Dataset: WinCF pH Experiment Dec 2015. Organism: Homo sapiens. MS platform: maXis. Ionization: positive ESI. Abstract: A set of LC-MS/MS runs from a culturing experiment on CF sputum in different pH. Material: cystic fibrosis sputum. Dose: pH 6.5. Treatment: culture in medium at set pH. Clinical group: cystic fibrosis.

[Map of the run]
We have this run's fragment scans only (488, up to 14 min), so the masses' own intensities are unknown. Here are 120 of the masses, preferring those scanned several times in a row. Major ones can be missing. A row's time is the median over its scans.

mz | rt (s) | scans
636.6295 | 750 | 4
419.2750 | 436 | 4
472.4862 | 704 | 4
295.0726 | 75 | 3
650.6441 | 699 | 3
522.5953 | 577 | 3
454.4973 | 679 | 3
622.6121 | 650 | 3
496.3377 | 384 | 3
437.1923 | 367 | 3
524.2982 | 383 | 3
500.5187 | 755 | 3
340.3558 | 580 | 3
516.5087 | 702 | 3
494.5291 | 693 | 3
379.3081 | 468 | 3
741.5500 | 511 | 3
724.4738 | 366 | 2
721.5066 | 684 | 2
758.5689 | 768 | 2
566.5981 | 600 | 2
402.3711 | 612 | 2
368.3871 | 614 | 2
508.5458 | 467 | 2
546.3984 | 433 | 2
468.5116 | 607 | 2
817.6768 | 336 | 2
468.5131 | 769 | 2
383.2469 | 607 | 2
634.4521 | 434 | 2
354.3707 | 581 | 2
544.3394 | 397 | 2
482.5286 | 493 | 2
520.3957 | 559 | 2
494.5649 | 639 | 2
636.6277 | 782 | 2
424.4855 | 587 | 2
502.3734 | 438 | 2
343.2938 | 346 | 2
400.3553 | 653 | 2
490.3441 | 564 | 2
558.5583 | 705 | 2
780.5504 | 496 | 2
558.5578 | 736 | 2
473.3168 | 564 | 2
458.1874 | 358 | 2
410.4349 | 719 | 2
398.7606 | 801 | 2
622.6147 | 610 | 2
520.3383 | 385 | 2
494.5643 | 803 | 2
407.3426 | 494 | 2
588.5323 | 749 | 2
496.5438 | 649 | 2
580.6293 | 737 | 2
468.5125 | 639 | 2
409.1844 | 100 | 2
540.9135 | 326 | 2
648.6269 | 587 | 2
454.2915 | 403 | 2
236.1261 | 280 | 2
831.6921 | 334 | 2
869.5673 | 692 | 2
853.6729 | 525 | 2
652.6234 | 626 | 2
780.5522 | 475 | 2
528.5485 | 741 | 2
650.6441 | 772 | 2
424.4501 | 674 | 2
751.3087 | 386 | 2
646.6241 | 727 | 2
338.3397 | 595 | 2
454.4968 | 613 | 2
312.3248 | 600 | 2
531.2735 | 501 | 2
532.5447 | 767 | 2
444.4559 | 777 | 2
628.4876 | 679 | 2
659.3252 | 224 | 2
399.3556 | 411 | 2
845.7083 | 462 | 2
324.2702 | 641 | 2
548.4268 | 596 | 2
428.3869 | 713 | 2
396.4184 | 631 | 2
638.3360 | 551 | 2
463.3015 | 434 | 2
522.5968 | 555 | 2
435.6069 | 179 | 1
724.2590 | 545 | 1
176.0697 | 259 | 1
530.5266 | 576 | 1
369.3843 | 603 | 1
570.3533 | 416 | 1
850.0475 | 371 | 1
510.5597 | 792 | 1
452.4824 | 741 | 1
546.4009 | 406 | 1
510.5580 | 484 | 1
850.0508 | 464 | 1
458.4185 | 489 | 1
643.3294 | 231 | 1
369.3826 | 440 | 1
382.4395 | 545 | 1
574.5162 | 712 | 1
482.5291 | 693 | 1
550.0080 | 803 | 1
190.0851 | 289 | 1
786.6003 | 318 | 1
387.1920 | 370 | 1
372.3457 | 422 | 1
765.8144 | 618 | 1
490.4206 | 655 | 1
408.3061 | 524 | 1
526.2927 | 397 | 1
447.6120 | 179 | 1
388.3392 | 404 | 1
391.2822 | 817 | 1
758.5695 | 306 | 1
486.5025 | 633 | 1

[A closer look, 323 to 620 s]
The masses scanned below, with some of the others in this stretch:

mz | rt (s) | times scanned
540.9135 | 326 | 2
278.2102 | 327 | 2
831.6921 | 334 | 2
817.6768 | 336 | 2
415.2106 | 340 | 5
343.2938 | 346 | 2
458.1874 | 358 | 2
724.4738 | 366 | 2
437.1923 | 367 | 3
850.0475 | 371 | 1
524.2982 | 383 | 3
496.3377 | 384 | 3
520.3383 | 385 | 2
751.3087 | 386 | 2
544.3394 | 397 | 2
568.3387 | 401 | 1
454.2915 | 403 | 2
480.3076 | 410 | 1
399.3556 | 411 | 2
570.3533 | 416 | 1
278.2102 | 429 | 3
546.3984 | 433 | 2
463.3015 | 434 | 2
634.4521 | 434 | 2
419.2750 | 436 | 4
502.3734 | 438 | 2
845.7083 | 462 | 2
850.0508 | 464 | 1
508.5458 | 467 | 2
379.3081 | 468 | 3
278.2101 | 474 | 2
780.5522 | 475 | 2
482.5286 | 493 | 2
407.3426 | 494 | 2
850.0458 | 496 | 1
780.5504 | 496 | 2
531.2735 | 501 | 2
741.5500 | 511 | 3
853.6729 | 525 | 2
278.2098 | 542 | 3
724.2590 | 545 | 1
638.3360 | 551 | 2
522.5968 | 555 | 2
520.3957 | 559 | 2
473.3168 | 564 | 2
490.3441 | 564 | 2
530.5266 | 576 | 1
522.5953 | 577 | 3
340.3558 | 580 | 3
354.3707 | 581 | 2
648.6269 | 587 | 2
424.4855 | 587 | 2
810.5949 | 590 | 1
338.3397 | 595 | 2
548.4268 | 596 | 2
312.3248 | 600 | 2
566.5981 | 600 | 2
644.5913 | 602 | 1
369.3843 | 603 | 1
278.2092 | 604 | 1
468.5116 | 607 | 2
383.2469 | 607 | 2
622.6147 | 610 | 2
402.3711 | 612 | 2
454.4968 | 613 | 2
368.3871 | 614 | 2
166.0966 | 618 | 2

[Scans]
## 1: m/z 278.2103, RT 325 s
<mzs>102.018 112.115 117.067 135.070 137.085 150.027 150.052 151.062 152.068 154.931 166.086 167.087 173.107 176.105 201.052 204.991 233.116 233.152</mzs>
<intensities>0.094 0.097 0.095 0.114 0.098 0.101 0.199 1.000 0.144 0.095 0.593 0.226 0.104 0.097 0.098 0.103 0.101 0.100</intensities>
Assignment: Tentatively 2-Ethylhexyl 4-(dimethylamino)benzoate, CCCCC(CC)COC(=O)c1ccc(N(C)C)cc1 or a related isomer (C17H27NO2, [M+H]+).
Fragment ions:
- 151.062 C8H9NO2+•
- 166.086 C9H12NO2+
- 233.152 C15H21O2+ loss of C2H7N
Possible structures for C17H27NO2 [M+H]+ (probability):
- 24% 2-Ethylhexyl 4-(dimethylamino)benzoate, CCCCC(CC)COC(=O)c1ccc(N(C)C)cc1
- 4% octyl 4-(dimethylamino)benzoate, CCCCCCCCOC(=O)c1ccc(N(C)C)cc1
- 4% Terbucarb, CNC(=O)Oc1c(C(C)(C)C)cc(C)cc1C(C)(C)C
- 68% other

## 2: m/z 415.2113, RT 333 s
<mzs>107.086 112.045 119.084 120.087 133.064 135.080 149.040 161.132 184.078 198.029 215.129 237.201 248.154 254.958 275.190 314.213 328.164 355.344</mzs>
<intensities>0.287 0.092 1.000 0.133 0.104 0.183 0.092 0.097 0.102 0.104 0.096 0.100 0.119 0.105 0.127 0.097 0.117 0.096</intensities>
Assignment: Ion formula C24H31O6+; adduct and structure open. This scan alone may not settle the call.
Fragment ions:
- 107.086 C8H11+
- 119.084 C9H11+
- 133.064 C9H9O+
- 135.080 C9H11O+
- 161.132 C12H17+
- 248.154 C19H20+•
- 328.164 C20H24O4+•

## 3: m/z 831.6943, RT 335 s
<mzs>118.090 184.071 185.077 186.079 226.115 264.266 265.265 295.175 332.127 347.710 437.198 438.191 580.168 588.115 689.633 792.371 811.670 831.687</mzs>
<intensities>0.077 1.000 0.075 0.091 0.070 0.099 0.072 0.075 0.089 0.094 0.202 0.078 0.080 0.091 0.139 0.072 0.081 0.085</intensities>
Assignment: A weak lead: SM 42:1;O3, C47H95N2O7P, [M+H]+. This scan alone may not settle the call.
Fragment ions:
- 264.266 C18H34N+
- 831.687 C47H96N2O7P+ precursor

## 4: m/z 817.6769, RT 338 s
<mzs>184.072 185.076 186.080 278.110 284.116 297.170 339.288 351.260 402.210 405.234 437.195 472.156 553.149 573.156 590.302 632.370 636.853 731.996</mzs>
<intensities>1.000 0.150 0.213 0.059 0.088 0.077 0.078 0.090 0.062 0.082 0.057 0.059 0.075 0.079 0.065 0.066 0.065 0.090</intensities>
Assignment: A weak lead: PC O-38:2, C46H90NO7P, [M+NH4]+. This scan alone may not settle the call.
Fragment ions:
- 184.072 C5H15NO4P+
- 339.288 C21H39O3+

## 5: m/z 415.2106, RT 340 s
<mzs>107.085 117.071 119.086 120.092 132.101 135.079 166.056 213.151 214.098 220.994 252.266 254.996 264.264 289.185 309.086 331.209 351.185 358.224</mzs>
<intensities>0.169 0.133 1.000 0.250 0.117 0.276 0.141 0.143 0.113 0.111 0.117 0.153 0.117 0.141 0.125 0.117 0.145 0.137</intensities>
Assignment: Ion formula probably C24H31O6+.

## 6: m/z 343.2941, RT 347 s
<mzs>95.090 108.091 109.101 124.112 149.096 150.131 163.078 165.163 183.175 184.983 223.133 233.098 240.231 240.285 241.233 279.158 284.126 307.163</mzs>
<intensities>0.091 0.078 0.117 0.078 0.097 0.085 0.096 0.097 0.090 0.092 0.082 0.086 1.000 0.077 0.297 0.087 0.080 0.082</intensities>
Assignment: Ion formula probably C19H39N2O3+.
Fragment ions:
- 109.101 C8H13+
- 124.112 C8H14N+
- 149.096 C10H13O+
- 165.163 C12H21+
- 240.231 C15H30NO+

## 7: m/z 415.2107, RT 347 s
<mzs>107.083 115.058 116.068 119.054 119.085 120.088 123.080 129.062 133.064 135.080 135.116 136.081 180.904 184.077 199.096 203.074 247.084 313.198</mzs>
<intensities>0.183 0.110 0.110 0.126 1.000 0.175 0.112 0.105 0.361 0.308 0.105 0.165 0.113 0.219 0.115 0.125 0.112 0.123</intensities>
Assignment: Ion formula C24H31O6+; adduct and structure open. This scan alone may not settle the call.
Fragment ions:
- 119.085 C9H11+
- 123.080 C8H11O+
- 133.064 C9H9O+
- 135.080 C9H11O+
- 135.116 C10H15+
- 199.096 C10H15O4+

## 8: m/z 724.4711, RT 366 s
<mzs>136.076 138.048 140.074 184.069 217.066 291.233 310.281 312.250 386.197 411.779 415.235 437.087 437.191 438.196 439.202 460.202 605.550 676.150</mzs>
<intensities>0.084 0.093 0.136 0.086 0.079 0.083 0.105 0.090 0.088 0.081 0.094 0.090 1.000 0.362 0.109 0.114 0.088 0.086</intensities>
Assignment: By mass alone: 136.076 C8H10NO+.

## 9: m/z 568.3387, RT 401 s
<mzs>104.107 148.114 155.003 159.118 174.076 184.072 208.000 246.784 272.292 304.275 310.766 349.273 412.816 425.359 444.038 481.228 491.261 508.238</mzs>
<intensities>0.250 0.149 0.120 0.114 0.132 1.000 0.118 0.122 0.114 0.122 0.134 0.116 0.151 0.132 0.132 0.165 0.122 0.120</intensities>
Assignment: lysophosphatidylcholine; LPC 22:6; C30H50NO7P; [M+H]+.
Fragment ions:
- 104.107 C5H14NO+
- 174.076 C7H12NO4+
- 184.072 C5H15NO4P+
- 208.000 C5H7NO6P+
- 272.292 C17H38NO+
- 349.273 C22H37O3+
- 425.359 C26H49O4+

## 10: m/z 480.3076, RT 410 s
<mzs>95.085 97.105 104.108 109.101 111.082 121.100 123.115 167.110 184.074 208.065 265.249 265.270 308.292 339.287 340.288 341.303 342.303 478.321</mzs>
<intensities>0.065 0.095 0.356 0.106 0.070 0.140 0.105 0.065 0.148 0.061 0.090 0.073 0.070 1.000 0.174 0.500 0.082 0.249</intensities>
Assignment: Ion formula C23H47NO7P+; adduct and structure open. Likely class: Glycerophospholipids.
Fragment ions:
- 95.085 C7H11+
- 109.101 C8H13+
- 121.100 C9H13+
- 308.292 C20H38NO+
- 339.287 C21H39O3+
- 341.303 C21H41O3+

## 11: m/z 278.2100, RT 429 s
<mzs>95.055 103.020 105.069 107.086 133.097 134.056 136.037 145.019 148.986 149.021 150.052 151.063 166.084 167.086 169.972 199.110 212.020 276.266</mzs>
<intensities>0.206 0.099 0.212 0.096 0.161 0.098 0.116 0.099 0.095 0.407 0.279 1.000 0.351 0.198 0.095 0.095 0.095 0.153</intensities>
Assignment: Likely formula C17H27NO2 ([M+H]+, ion C17H28NO2+). Much of the strong signal is not assigned to this ion.

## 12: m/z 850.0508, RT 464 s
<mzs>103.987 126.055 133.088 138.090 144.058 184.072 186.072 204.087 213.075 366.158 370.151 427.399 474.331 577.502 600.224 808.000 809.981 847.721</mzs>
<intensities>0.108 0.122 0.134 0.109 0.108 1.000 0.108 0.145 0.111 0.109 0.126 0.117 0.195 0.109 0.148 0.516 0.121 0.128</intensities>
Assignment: By mass alone: 126.055 C6H8NO2+.

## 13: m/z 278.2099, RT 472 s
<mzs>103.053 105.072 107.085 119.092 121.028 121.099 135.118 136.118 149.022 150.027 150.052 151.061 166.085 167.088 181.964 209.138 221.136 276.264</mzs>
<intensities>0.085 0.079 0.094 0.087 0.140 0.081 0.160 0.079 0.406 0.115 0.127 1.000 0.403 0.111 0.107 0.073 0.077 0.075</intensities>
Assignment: [M+H]+ of C17H27NO2; best candidate, uncertain: 2-Ethylhexyl 4-(dimethylamino)benzoate, CCCCC(CC)COC(=O)c1ccc(N(C)C)cc1.
Fragment ions:
- 107.085 C8H11+
- 121.028 C7H5O2+
- 151.061 C8H9NO2+•
- 166.085 C9H12NO2+
Possible structures for C17H27NO2 [M+H]+ (probability):
- 57% 2-Ethylhexyl 4-(dimethylamino)benzoate, CCCCC(CC)COC(=O)c1ccc(N(C)C)cc1
- 15% Terbucarb, CNC(=O)Oc1c(C(C)(C)C)cc(C)cc1C(C)(C)C
- 3% octyl 4-(dimethylamino)benzoate, CCCCCCCCOC(=O)c1ccc(N(C)C)cc1
- 25% other

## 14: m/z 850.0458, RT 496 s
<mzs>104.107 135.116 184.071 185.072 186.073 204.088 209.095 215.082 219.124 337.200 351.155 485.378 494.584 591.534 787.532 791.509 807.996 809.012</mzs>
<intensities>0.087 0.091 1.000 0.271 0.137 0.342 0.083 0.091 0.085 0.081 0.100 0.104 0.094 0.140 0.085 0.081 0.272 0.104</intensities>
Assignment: By mass alone: 104.107 C5H14NO+.

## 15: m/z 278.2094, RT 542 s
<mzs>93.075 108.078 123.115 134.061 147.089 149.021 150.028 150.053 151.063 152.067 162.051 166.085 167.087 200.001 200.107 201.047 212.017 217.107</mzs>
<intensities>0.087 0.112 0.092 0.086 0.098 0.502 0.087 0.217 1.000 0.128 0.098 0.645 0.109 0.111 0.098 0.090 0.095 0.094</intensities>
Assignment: Tentatively 2-Ethylhexyl 4-(dimethylamino)benzoate, CCCCC(CC)COC(=O)c1ccc(N(C)C)cc1 or a related isomer (C17H27NO2, [M+H]+).
Fragment ions:
- 123.115 C9H15+
- 150.053 C8H8NO2+
- 151.063 C8H9NO2+•
- 166.085 C9H12NO2+
Possible structures for C17H27NO2 [M+H]+ (probability):
- 24% 2-Ethylhexyl 4-(dimethylamino)benzoate, CCCCC(CC)COC(=O)c1ccc(N(C)C)cc1
- 3% Terbucarb, CNC(=O)Oc1c(C(C)(C)C)cc(C)cc1C(C)(C)C
- 73% other

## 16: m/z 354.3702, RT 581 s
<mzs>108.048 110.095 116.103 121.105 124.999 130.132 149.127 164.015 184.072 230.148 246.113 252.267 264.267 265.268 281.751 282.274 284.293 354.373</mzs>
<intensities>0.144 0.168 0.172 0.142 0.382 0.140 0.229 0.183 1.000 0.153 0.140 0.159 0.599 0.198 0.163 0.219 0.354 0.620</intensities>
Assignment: By mass alone: 149.127 C6H17N2O2+.

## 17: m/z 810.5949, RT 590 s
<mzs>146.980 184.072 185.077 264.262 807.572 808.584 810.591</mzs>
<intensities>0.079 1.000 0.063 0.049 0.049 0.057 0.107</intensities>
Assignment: Likely formula C46H84NO8P ([M+H]+, ion C46H85NO8P+). Likely class: Glycerophospholipids.
Fragment ions:
- 184.072 C5H15NO4P+

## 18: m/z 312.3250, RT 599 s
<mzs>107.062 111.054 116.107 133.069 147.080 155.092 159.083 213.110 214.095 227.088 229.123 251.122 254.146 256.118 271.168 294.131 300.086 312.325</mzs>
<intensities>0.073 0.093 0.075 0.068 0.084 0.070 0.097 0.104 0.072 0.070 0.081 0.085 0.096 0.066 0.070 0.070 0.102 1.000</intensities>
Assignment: Ion formula probably C20H42NO+. This scan alone may not settle the call.

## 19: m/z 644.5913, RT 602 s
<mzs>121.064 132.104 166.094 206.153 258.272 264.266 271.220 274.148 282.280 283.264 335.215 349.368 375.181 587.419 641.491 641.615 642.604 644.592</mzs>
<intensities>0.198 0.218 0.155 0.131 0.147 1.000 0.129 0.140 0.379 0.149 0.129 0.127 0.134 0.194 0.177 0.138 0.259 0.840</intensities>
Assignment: Ion formula C40H79NNaO3+; adduct and structure open. Another ion of the same compound would help confirm this.

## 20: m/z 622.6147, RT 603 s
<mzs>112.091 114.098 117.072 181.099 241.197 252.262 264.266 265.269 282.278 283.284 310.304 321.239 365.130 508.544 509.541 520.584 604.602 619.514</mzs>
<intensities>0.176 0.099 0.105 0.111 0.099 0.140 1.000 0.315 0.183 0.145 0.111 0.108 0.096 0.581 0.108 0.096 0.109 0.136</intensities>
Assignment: Ion formula probably C40H80NO3+. This scan alone may not settle the call. Much of the strong signal is not assigned to this ion.

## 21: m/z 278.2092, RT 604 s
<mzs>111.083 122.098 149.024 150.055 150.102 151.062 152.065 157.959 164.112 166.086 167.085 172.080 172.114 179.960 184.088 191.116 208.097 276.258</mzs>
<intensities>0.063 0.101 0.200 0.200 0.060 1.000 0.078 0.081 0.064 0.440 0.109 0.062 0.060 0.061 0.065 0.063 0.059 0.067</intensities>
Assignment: [M+H]+ of C17H27NO2; probably 2-Ethylhexyl 4-(dimethylamino)benzoate, CCCCC(CC)COC(=O)c1ccc(N(C)C)cc1 or a near isomer.
Fragment ions:
- 150.055 C8H8NO2+
- 151.062 C8H9NO2+•
- 166.086 C9H12NO2+
Possible structures for C17H27NO2 [M+H]+ (probability):
- 32% 2-Ethylhexyl 4-(dimethylamino)benzoate, CCCCC(CC)COC(=O)c1ccc(N(C)C)cc1
- 7% 4-ethylhexyl 4-(dimethylamino)benzoate, CCC(CC)CCCOC(=O)c1ccc(N(C)C)cc1
- 5% octyl 4-(dimethylamino)benzoate, CCCCCCCCOC(=O)c1ccc(N(C)C)cc1
- 56% other

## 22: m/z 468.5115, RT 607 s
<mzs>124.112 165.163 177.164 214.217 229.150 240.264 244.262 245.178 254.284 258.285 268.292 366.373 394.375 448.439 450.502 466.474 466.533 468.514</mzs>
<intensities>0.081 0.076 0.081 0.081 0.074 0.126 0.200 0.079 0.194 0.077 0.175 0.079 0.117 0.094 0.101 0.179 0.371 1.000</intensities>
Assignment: Ion formula probably C31H66NO+. This scan alone may not settle the call.

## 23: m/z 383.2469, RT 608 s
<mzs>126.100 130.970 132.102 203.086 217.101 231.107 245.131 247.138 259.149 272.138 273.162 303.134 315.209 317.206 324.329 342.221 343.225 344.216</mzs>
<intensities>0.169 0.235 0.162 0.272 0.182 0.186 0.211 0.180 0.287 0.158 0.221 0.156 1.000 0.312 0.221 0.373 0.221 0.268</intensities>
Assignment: Ion formula probably C27H31N2+. This scan alone may not settle the call. Much of the strong signal is not assigned to this ion.

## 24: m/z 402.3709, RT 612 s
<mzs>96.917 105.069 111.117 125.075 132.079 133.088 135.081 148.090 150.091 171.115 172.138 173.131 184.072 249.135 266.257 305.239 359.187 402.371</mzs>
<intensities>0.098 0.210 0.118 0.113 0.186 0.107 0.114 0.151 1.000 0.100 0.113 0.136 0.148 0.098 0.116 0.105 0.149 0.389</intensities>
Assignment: Ion formula probably C27H48NO+.
Fragment ions:
- 105.069 C8H9+
- 111.117 C8H15+
- 135.081 C9H11O+
- 150.091 C9H12NO+
- 173.131 C13H17+
- 402.371 C27H48NO+ precursor

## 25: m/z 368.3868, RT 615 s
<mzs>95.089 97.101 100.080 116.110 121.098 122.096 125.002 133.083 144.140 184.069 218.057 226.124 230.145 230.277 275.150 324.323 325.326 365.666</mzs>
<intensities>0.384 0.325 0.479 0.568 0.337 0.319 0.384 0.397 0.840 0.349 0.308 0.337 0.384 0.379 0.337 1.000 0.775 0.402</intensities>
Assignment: Ion formula probably C24H50NO+.

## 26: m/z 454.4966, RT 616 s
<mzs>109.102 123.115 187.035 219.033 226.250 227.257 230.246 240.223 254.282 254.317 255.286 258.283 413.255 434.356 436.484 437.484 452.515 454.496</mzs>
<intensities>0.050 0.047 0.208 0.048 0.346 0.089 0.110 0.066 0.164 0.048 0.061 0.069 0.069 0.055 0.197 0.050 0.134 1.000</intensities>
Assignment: Ion formula probably C30H64NO+.

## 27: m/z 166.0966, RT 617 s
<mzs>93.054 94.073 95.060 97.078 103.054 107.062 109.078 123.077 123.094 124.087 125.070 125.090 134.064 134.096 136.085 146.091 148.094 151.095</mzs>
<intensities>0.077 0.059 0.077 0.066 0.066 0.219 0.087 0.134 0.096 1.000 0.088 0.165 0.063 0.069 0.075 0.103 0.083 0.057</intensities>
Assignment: Ion formula probably C8H12N3O+.
Fragment ions:
- 95.060 C5H7N2+ loss of C3H5NO
- 124.087 C6H10N3+ loss of C2H2O
- 125.070 C6H9N2O+ loss of C2H3N
- 136.085 C7H10N3+ loss of CH2O
Possible structures for C8H11N3O [M+H]+ (probability):
- 8% CC(=O)Nc1cc(C)cc(N)n1 (in silico)
- 3% CC(=O)Nc1nc(N)ccc1C (in silico)
- 89% other

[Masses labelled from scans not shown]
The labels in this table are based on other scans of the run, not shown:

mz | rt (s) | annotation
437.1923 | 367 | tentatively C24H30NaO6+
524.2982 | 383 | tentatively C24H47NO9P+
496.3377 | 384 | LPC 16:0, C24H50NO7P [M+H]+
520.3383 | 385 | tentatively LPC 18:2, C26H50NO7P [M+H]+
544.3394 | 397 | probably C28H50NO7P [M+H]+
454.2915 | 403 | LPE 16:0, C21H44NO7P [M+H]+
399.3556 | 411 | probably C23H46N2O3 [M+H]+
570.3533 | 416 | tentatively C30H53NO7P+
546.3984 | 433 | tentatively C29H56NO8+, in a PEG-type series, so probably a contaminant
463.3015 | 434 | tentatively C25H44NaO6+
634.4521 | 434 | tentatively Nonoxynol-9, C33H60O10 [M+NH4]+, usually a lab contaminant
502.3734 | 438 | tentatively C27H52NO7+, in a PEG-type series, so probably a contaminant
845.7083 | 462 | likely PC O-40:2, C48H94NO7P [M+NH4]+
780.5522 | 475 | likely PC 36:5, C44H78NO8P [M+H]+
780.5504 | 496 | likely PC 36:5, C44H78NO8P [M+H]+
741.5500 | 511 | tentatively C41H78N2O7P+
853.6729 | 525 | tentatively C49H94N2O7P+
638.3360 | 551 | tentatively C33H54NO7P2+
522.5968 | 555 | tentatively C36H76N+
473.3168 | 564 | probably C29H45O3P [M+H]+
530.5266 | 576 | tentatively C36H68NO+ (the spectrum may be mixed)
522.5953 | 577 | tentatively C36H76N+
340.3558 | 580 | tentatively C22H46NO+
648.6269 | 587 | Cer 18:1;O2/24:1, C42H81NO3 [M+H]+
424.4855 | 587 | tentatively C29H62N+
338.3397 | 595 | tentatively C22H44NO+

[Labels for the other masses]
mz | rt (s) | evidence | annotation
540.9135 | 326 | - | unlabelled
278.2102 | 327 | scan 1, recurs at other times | tentatively 2-Ethylhexyl 4-(dimethylamino)benzoate or an isomer, C17H27NO2 [M+H]+ (perhaps background, or a peak's tail)
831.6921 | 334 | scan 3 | tentatively SM 42:1;O3, C47H95N2O7P [M+H]+
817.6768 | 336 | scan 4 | tentatively PC O-38:2, C46H90NO7P [M+NH4]+
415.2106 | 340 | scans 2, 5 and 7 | probably C24H31O6+
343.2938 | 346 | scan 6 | tentatively C19H39N2O3+
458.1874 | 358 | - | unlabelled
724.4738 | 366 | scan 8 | unlabelled
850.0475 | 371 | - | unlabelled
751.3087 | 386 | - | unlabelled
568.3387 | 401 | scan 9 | LPC 22:6, C30H50NO7P [M+H]+
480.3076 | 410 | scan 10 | C23H47NO7P+
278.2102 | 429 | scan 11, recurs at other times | probably C17H27NO2 [M+H]+ (the spectrum may be mixed) (perhaps background, or a peak's tail)
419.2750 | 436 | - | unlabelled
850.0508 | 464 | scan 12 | unlabelled
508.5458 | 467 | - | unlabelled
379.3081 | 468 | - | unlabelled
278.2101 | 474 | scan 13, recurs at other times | tentatively 2-Ethylhexyl 4-(dimethylamino)benzoate, C17H27NO2 [M+H]+ (perhaps background, or a peak's tail)
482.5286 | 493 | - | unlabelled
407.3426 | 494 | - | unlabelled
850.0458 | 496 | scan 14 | unlabelled
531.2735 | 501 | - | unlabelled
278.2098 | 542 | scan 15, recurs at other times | tentatively 2-Ethylhexyl 4-(dimethylamino)benzoate or an isomer, C17H27NO2 [M+H]+ (perhaps background, or a peak's tail)
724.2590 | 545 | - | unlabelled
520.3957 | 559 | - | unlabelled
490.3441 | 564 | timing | probably [M+NH4]+ of the molecule that gives 473.3168 (C29H45O3P)
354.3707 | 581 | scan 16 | unlabelled
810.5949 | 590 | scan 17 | probably C46H84NO8P [M+H]+
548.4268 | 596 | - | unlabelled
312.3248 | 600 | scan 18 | tentatively C20H42NO+
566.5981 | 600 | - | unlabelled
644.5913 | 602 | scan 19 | probably C40H79NNaO3+
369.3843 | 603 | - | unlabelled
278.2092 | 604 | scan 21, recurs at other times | likely 2-Ethylhexyl 4-(dimethylamino)benzoate or an isomer, C17H27NO2 [M+H]+ (perhaps background, or a peak's tail)
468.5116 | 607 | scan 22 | tentatively C31H66NO+
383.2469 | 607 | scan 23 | tentatively C27H31N2+ (the spectrum may be mixed)
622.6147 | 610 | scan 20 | tentatively C40H80NO3+ (the spectrum may be mixed)
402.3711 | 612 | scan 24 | tentatively C27H48NO+
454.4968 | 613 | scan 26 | tentatively C30H64NO+
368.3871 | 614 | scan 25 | tentatively C24H50NO+
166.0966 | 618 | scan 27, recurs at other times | tentatively C8H12N3O+ (perhaps background, or a peak's tail)

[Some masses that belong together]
- At 564 s, 2 masses probably come from one molecule, C29H45O3P: 473.3168 [M+H]+ and 490.3441 [M+NH4]+.